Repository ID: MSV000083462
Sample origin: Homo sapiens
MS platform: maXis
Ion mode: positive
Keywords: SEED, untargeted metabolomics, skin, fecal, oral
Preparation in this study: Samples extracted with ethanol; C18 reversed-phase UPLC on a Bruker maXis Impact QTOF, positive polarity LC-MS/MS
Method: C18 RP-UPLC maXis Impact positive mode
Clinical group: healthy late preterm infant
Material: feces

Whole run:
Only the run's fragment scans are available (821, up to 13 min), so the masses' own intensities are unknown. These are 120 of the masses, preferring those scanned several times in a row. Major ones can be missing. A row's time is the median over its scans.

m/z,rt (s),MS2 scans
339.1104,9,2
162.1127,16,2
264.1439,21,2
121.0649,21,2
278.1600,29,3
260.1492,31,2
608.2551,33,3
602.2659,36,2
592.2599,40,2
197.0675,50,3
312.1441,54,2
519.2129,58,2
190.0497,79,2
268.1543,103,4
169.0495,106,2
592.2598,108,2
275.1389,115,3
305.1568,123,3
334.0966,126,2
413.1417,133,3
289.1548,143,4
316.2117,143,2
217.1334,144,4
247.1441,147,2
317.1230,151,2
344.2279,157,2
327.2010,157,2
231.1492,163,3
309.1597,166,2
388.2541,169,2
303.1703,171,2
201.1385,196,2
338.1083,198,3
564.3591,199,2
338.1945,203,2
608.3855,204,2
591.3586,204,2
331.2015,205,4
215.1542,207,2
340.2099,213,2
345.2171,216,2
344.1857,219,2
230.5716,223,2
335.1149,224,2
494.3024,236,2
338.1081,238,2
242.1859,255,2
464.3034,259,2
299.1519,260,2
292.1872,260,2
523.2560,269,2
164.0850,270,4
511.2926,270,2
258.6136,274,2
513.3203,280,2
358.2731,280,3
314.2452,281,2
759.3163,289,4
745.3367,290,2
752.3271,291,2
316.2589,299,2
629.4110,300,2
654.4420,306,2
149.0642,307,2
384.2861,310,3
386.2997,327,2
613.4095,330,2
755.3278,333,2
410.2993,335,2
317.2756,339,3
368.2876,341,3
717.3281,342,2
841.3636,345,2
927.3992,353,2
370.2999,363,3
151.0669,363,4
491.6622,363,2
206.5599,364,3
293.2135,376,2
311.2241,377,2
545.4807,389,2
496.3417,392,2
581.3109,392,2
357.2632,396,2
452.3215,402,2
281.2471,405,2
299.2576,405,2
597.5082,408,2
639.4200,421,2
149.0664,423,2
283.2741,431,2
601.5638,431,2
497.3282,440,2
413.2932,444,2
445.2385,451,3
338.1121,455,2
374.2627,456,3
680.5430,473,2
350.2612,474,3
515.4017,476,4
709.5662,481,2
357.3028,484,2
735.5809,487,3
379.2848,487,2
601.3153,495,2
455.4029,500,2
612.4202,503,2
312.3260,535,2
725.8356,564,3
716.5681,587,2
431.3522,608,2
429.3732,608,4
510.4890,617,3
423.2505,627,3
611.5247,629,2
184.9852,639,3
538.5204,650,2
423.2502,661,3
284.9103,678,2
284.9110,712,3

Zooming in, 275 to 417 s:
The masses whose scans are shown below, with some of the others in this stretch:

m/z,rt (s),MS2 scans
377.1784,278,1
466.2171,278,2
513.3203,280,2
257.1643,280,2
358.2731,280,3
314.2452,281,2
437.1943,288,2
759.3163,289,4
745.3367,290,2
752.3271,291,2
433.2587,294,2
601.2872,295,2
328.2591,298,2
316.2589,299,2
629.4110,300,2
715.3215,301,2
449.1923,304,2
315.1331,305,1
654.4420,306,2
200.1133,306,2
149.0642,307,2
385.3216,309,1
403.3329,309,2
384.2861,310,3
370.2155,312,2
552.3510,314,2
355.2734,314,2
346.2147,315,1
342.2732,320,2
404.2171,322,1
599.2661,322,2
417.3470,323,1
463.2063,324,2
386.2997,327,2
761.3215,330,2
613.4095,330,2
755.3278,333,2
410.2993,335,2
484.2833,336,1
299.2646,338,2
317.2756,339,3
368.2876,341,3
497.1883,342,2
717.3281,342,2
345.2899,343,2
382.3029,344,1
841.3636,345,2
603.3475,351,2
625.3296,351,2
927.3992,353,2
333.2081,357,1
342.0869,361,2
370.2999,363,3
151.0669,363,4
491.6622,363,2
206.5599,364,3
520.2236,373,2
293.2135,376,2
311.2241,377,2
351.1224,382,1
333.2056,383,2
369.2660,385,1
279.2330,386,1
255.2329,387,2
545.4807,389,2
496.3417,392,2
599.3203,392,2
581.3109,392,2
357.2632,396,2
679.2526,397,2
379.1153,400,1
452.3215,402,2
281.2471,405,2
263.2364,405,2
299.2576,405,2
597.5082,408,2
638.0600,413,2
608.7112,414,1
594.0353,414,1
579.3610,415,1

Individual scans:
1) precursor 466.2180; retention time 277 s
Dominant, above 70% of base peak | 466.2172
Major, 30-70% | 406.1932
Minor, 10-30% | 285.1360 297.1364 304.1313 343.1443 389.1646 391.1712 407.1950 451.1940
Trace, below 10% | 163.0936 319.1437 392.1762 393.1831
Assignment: Formula candidates: C23H30F2N3O5+ 0.10.

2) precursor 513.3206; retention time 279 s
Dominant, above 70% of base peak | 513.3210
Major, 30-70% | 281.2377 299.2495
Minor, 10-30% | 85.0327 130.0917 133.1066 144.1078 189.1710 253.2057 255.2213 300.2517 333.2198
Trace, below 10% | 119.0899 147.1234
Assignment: Fragments with one fitting formula: 147.1234 C5H15N4O+.

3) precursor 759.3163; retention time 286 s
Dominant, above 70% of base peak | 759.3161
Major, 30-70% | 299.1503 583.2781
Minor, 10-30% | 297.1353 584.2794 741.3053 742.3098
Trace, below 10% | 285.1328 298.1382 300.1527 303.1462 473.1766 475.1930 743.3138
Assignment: Neutral losses: H2O to 741.3053. Formula candidates: C38H51N2O12S+ 0.08; C41H47N2O12+ 0.08.

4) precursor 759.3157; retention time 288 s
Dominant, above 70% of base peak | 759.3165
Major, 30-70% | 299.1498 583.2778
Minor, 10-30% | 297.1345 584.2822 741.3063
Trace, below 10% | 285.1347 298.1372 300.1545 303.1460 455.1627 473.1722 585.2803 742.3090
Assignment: Neutral losses: H2O to 741.3063. Formula candidates: C41H47N2O12+ 0.11.

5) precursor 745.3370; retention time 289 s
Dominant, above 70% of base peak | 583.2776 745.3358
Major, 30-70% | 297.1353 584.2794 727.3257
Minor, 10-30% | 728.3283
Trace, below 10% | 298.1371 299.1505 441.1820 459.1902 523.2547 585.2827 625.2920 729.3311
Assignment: Neutral losses: H2O to 727.3257. Formula candidates: C42H53N2O6S2+ 0.17.

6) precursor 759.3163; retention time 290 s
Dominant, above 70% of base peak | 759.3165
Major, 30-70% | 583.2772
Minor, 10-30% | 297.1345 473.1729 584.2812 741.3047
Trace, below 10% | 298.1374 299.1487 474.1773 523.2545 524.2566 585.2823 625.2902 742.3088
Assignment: Neutral losses: H2O to 741.3047. Formula candidates: C41H47N2O12+ 0.14.

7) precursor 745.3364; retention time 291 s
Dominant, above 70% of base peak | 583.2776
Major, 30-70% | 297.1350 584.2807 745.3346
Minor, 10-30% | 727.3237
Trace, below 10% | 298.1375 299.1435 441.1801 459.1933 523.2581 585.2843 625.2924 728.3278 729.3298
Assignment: Neutral losses: H2O to 727.3237. Formula candidates: C42H53N2O6S2+ 0.24.

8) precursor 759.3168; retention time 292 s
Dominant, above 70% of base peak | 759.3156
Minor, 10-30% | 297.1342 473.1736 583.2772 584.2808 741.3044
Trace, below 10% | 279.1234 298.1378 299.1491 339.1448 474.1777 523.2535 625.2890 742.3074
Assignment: Neutral losses: H2O to 741.3044. Formula candidates: C38H51N2O12S+ 0.19; C41H47N2O12+ 0.13.

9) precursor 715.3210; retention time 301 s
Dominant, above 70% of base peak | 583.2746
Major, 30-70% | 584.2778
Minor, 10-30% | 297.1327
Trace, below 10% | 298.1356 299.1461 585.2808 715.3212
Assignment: The ion is best explained as C33H52N2O13P+.
Assigned peaks:
297.1327 = C15H21O6+
715.3212 = C33H52N2O13P+ precursor

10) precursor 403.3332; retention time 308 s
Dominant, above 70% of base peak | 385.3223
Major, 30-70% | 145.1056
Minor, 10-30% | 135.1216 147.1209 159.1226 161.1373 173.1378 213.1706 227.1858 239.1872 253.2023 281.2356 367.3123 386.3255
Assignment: Neutral losses: H2O to 385.3223, 2 H2O to 367.3123.

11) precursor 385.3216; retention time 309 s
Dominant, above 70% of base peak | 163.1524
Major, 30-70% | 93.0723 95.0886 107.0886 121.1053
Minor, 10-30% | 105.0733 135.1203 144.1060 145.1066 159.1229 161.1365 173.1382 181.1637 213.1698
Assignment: Unassigned.

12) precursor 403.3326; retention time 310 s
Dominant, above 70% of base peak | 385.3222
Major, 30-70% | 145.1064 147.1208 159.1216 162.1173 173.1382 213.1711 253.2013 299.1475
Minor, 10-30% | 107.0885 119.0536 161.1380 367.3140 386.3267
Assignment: Ion formula probably C25H43N2O2+. Some main peaks are unassigned, so the spectrum may be mixed.

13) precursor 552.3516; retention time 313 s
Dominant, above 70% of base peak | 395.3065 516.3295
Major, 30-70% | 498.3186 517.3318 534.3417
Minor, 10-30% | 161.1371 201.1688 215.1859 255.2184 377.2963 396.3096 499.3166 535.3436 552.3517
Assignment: Neutral losses: H2O to 534.3417, 2 H2O to 516.3295, 3 H2O to 498.3186.

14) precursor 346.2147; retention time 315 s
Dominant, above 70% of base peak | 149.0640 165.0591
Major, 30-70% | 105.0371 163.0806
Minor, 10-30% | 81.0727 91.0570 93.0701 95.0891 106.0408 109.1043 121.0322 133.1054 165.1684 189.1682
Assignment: Fragments with one fitting formula: 93.0701 C7H9+.

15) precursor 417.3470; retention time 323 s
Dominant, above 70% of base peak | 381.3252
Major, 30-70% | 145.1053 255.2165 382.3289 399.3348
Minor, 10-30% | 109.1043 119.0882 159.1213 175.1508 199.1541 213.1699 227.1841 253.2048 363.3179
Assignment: Neutral losses: H2O to 399.3348, 2 H2O to 381.3252.

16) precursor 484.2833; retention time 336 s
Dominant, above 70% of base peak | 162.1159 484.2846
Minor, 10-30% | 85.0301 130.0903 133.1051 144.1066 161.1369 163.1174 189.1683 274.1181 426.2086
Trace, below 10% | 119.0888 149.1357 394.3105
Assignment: Unknown.

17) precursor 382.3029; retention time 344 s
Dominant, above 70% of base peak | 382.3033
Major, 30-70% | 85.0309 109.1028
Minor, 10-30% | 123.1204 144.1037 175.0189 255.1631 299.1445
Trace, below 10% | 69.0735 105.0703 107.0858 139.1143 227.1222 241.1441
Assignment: Fragments with one fitting formula: 107.0858 C8H11+, 105.0703 C8H9+.

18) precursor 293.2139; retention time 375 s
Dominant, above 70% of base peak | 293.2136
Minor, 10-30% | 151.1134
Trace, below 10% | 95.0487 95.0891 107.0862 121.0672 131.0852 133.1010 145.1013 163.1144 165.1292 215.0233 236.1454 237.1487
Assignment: No annotation.

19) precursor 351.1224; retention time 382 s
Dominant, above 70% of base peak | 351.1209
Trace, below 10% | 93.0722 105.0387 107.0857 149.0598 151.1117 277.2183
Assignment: Ion formula C21H19O5+; adduct and structure open. A better scan would help confirm this.

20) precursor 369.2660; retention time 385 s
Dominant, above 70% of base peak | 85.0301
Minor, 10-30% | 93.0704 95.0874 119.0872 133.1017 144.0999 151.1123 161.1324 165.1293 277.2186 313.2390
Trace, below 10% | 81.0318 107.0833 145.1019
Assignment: Ion formula C21H37O5+; adduct and structure open. A better scan would help confirm this. Some main peaks are unassigned, so the spectrum may be mixed.

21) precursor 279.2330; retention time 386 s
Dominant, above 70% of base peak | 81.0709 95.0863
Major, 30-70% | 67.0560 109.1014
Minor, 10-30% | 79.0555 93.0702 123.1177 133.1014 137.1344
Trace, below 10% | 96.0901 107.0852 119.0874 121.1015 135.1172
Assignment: Likely the lipid FA 18:3 (C18H30O2, [M+H]+).
Assigned peaks:
81.0709 = C6H9+ (loss of C12H22O2)
93.0702 = C7H9+ (loss of C11H22O2)
95.0863 = C7H11+ (loss of C11H20O2)
107.0852 = C8H11+ (loss of C10H20O2)
109.1014 = C8H13+ (loss of C10H18O2)
121.1015 = C9H13+ (loss of C9H18O2)
123.1177 = C9H15+ (loss of C9H16O2)
133.1014 = C10H13+ (loss of C8H18O2)
135.1172 = C10H15+ (loss of C8H16O2)

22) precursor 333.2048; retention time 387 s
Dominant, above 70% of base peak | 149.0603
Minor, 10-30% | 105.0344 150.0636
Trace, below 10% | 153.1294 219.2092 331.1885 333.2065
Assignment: Ion formula probably C18H30NaO4+. Another ion of the same compound would help confirm this.
Assigned peaks:
105.0344 = C7H5O+
149.0603 = C9H9O2+
333.2065 = C18H30NaO4+ precursor

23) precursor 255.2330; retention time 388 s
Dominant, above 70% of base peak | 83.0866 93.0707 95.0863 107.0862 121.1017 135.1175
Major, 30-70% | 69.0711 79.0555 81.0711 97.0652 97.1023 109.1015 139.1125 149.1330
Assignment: Ion formula C16H31O2+; adduct and structure open.
Assigned peaks:
93.0707 = C7H9+
95.0863 = C7H11+ (loss of C9H20O2)
97.0652 = C6H9O+ (loss of C10H22O)
97.1023 = C7H13+ (loss of C9H18O2)
107.0862 = C8H11+
109.1015 = C8H13+ (loss of C8H18O2)
121.1017 = C9H13+
135.1175 = C10H15+
139.1125 = C9H15O+ (loss of C7H16O)

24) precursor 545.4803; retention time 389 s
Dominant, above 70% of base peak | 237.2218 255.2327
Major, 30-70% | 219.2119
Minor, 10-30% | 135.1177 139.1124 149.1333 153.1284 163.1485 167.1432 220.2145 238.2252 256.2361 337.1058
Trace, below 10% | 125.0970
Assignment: Ion formula C32H65O6+; adduct and structure open.
Assigned peaks:
125.0970 = C8H13O+
135.1177 = C10H15+
139.1124 = C9H15O+
149.1333 = C11H17+
153.1284 = C10H17O+
163.1485 = C12H19+
167.1432 = C11H19O+
219.2119 = C16H27+
237.2218 = C16H29O+
255.2327 = C16H31O2+

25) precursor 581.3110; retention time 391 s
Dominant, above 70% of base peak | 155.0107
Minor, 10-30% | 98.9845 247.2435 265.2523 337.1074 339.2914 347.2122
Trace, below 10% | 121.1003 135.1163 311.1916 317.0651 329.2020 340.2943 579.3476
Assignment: Tentatively the lipid LPI 18:1 (C27H51O12P, [M+H-H2O]+).
Assigned peaks:
98.9845 = H4O4P+
121.1003 = C9H13+
135.1163 = C10H15+
155.0107 = C3H8O5P+
247.2435 = C18H31+
265.2523 = C18H33O+
339.2914 = C21H39O3+

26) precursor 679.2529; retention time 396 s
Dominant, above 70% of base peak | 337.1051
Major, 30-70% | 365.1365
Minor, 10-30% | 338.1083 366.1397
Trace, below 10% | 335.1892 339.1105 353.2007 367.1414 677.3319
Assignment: The ion is best explained as C21H48N2O20P+.

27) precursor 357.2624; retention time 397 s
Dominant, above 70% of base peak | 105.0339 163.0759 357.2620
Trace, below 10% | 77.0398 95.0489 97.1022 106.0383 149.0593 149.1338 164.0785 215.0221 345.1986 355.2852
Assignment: Formula candidates: C20H37O5+ 0.36.

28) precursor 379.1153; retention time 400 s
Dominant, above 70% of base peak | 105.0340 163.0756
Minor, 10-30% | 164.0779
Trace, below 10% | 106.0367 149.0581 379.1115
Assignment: Likely formula C20H20O6 ([M+Na]+, ion C20H20NaO6+).
Ranked candidates for C20H20O6 [M+Na]+:
CC(COC(=O)C(C)OC(=O)c1ccccc1)OC(=O)c1ccccc1 (in silico): 0.06
CC(COC(=O)c1ccccc1)OC(=O)C(C)OC(=O)c1ccccc1 (in silico): 0.04
something else: 0.90
Assigned peaks:
105.0340 = C7H5O+
163.0756 = C10H11O2+
379.1115 = C20H20NaO6+ precursor

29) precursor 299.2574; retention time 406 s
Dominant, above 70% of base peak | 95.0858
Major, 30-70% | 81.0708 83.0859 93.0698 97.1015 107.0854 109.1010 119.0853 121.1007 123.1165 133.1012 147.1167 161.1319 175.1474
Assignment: Tentatively the lipid FA 18:1;O (C18H34O3, [M+H]+).
Assigned peaks:
81.0708 = C6H9+
83.0859 = C6H11+
93.0698 = C7H9+
95.0858 = C7H11+
97.1015 = C7H13+
107.0854 = C8H11+
109.1010 = C8H13+ (loss of C10H22O3)
119.0853 = C9H11+
121.1007 = C9H13+
123.1165 = C9H15+ (loss of C9H20O3)
133.1012 = C10H13+
147.1167 = C11H15+
161.1319 = C12H17+

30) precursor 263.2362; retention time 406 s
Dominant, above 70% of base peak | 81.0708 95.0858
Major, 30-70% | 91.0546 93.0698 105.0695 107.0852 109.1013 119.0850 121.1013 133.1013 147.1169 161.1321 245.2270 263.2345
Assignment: Appears at about the same time as scan 29, and together they fit one molecule, C18H34O3, as [M+H]+ there and [M+H-2H2O]+ here. That would make the ion C18H31O+.
Assigned peaks:
81.0708 = C6H9+ (loss of C12H22O)
91.0546 = C7H7+ (loss of C11H24O)
93.0698 = C7H9+ (loss of C11H22O)
95.0858 = C7H11+ (loss of C11H20O)
105.0695 = C8H9+ (loss of C10H22O)
107.0852 = C8H11+ (loss of C10H20O)
109.1013 = C8H13+ (loss of C10H18O)
119.0850 = C9H11+ (loss of C9H20O)
121.1013 = C9H13+ (loss of C9H18O)
133.1013 = C10H13+ (loss of C8H18O)
147.1169 = C11H15+ (loss of C7H16O)
161.1321 = C12H17+ (loss of C6H14O)
245.2270 = C18H29+ (loss of H2O)
263.2345 = C18H31O+ precursor

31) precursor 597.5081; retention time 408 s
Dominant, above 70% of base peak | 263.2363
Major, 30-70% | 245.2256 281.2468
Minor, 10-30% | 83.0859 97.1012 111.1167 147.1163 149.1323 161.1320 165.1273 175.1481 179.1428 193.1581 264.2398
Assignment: Ion formula C36H69O6+; adduct and structure open.
Assigned peaks:
83.0859 = C6H11+
97.1012 = C7H13+
111.1167 = C8H15+
147.1163 = C11H15+
149.1323 = C11H17+
161.1320 = C12H17+
165.1273 = C11H17O+
175.1481 = C13H19+
179.1428 = C12H19O+
193.1581 = C13H21O+
245.2256 = C18H29+
263.2363 = C18H31O+
281.2468 = C18H33O2+

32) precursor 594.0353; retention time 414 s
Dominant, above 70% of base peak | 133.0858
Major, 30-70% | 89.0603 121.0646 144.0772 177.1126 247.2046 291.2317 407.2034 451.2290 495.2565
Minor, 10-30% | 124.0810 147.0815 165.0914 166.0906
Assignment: Fragments with one fitting formula: 89.0603 C4H9O2+. Commonly read as 89.0603 (polyethylene glycol unit), though other structures fit.

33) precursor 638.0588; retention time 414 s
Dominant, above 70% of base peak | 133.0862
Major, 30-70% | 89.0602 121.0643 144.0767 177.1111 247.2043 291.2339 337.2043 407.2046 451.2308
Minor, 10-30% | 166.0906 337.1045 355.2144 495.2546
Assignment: Fragments with one fitting formula: 144.0767 C5H10N3O2+, 89.0602 C4H9O2+. Commonly read as 89.0602 (polyethylene glycol unit), though other structures fit.

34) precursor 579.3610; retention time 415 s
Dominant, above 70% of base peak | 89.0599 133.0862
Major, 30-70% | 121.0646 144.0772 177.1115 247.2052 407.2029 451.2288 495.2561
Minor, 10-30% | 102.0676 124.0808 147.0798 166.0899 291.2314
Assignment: Fragments with one fitting formula: 89.0599 C4H9O2+. Commonly read as 89.0599 (polyethylene glycol unit), though other structures fit.

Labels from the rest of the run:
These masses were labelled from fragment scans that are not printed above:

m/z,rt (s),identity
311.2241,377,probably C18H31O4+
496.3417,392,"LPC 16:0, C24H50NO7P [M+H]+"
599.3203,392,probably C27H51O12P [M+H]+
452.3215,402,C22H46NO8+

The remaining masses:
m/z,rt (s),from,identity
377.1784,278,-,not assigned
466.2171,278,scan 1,not assigned
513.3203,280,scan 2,not assigned
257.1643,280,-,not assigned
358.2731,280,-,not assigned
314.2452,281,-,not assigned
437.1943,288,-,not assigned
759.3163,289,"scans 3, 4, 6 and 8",not assigned
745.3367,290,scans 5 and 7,not assigned
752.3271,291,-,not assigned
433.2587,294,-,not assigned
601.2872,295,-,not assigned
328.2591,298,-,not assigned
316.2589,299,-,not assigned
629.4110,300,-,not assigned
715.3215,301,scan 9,C33H52N2O13P+
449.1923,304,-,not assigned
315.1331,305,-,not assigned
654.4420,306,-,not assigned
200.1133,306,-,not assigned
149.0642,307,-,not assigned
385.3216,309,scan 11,not assigned
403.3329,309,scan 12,tentatively C25H43N2O2+ (the spectrum may be mixed)
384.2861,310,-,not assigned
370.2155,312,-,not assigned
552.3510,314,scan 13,not assigned
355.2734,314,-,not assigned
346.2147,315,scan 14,not assigned
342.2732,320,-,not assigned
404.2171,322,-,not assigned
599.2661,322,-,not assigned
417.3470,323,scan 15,not assigned
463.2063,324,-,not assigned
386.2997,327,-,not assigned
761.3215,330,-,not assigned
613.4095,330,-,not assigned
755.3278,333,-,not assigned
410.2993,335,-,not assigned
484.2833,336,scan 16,not assigned
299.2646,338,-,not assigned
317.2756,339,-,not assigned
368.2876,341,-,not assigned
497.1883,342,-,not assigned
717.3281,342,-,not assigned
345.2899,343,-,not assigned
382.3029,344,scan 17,not assigned
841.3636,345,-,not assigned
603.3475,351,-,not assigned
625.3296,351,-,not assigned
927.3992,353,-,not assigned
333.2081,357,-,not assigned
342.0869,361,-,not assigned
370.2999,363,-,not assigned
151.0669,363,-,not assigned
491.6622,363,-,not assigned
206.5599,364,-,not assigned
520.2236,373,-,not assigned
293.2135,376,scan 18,not assigned
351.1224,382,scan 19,probably C21H19O5+
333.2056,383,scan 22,tentatively C18H30NaO4+
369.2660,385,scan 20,probably C21H37O5+ (the spectrum may be mixed)
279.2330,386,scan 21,"likely FA 18:3, C18H30O2 [M+H]+"
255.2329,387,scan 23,C16H31O2+
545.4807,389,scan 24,C32H65O6+
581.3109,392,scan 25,"tentatively LPI 18:1, C27H51O12P [M+H-H2O]+"
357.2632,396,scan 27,not assigned
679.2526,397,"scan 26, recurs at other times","C21H48N2O20P+ (perhaps background, or a peak's tail)"
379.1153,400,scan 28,probably C20H20O6 [M+Na]+
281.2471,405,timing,probably [M+H-H2O]+ of the molecule that gives 299.2576 (tentatively FA 18:1;O)
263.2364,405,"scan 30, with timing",probably [M+H-2H2O]+ of the molecule that gives 299.2576 (tentatively FA 18:1;O)
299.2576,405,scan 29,"tentatively FA 18:1;O, C18H34O3 [M+H]+"
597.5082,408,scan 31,C36H69O6+
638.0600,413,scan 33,not assigned
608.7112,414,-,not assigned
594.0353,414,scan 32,not assigned
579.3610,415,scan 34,not assigned

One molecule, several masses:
- At 405 s, 3 masses probably come from one molecule, tentatively FA 18:1;O (C18H34O3): 299.2576 [M+H]+, 281.2471 [M+H-H2O]+ and 263.2364 [M+H-2H2O]+.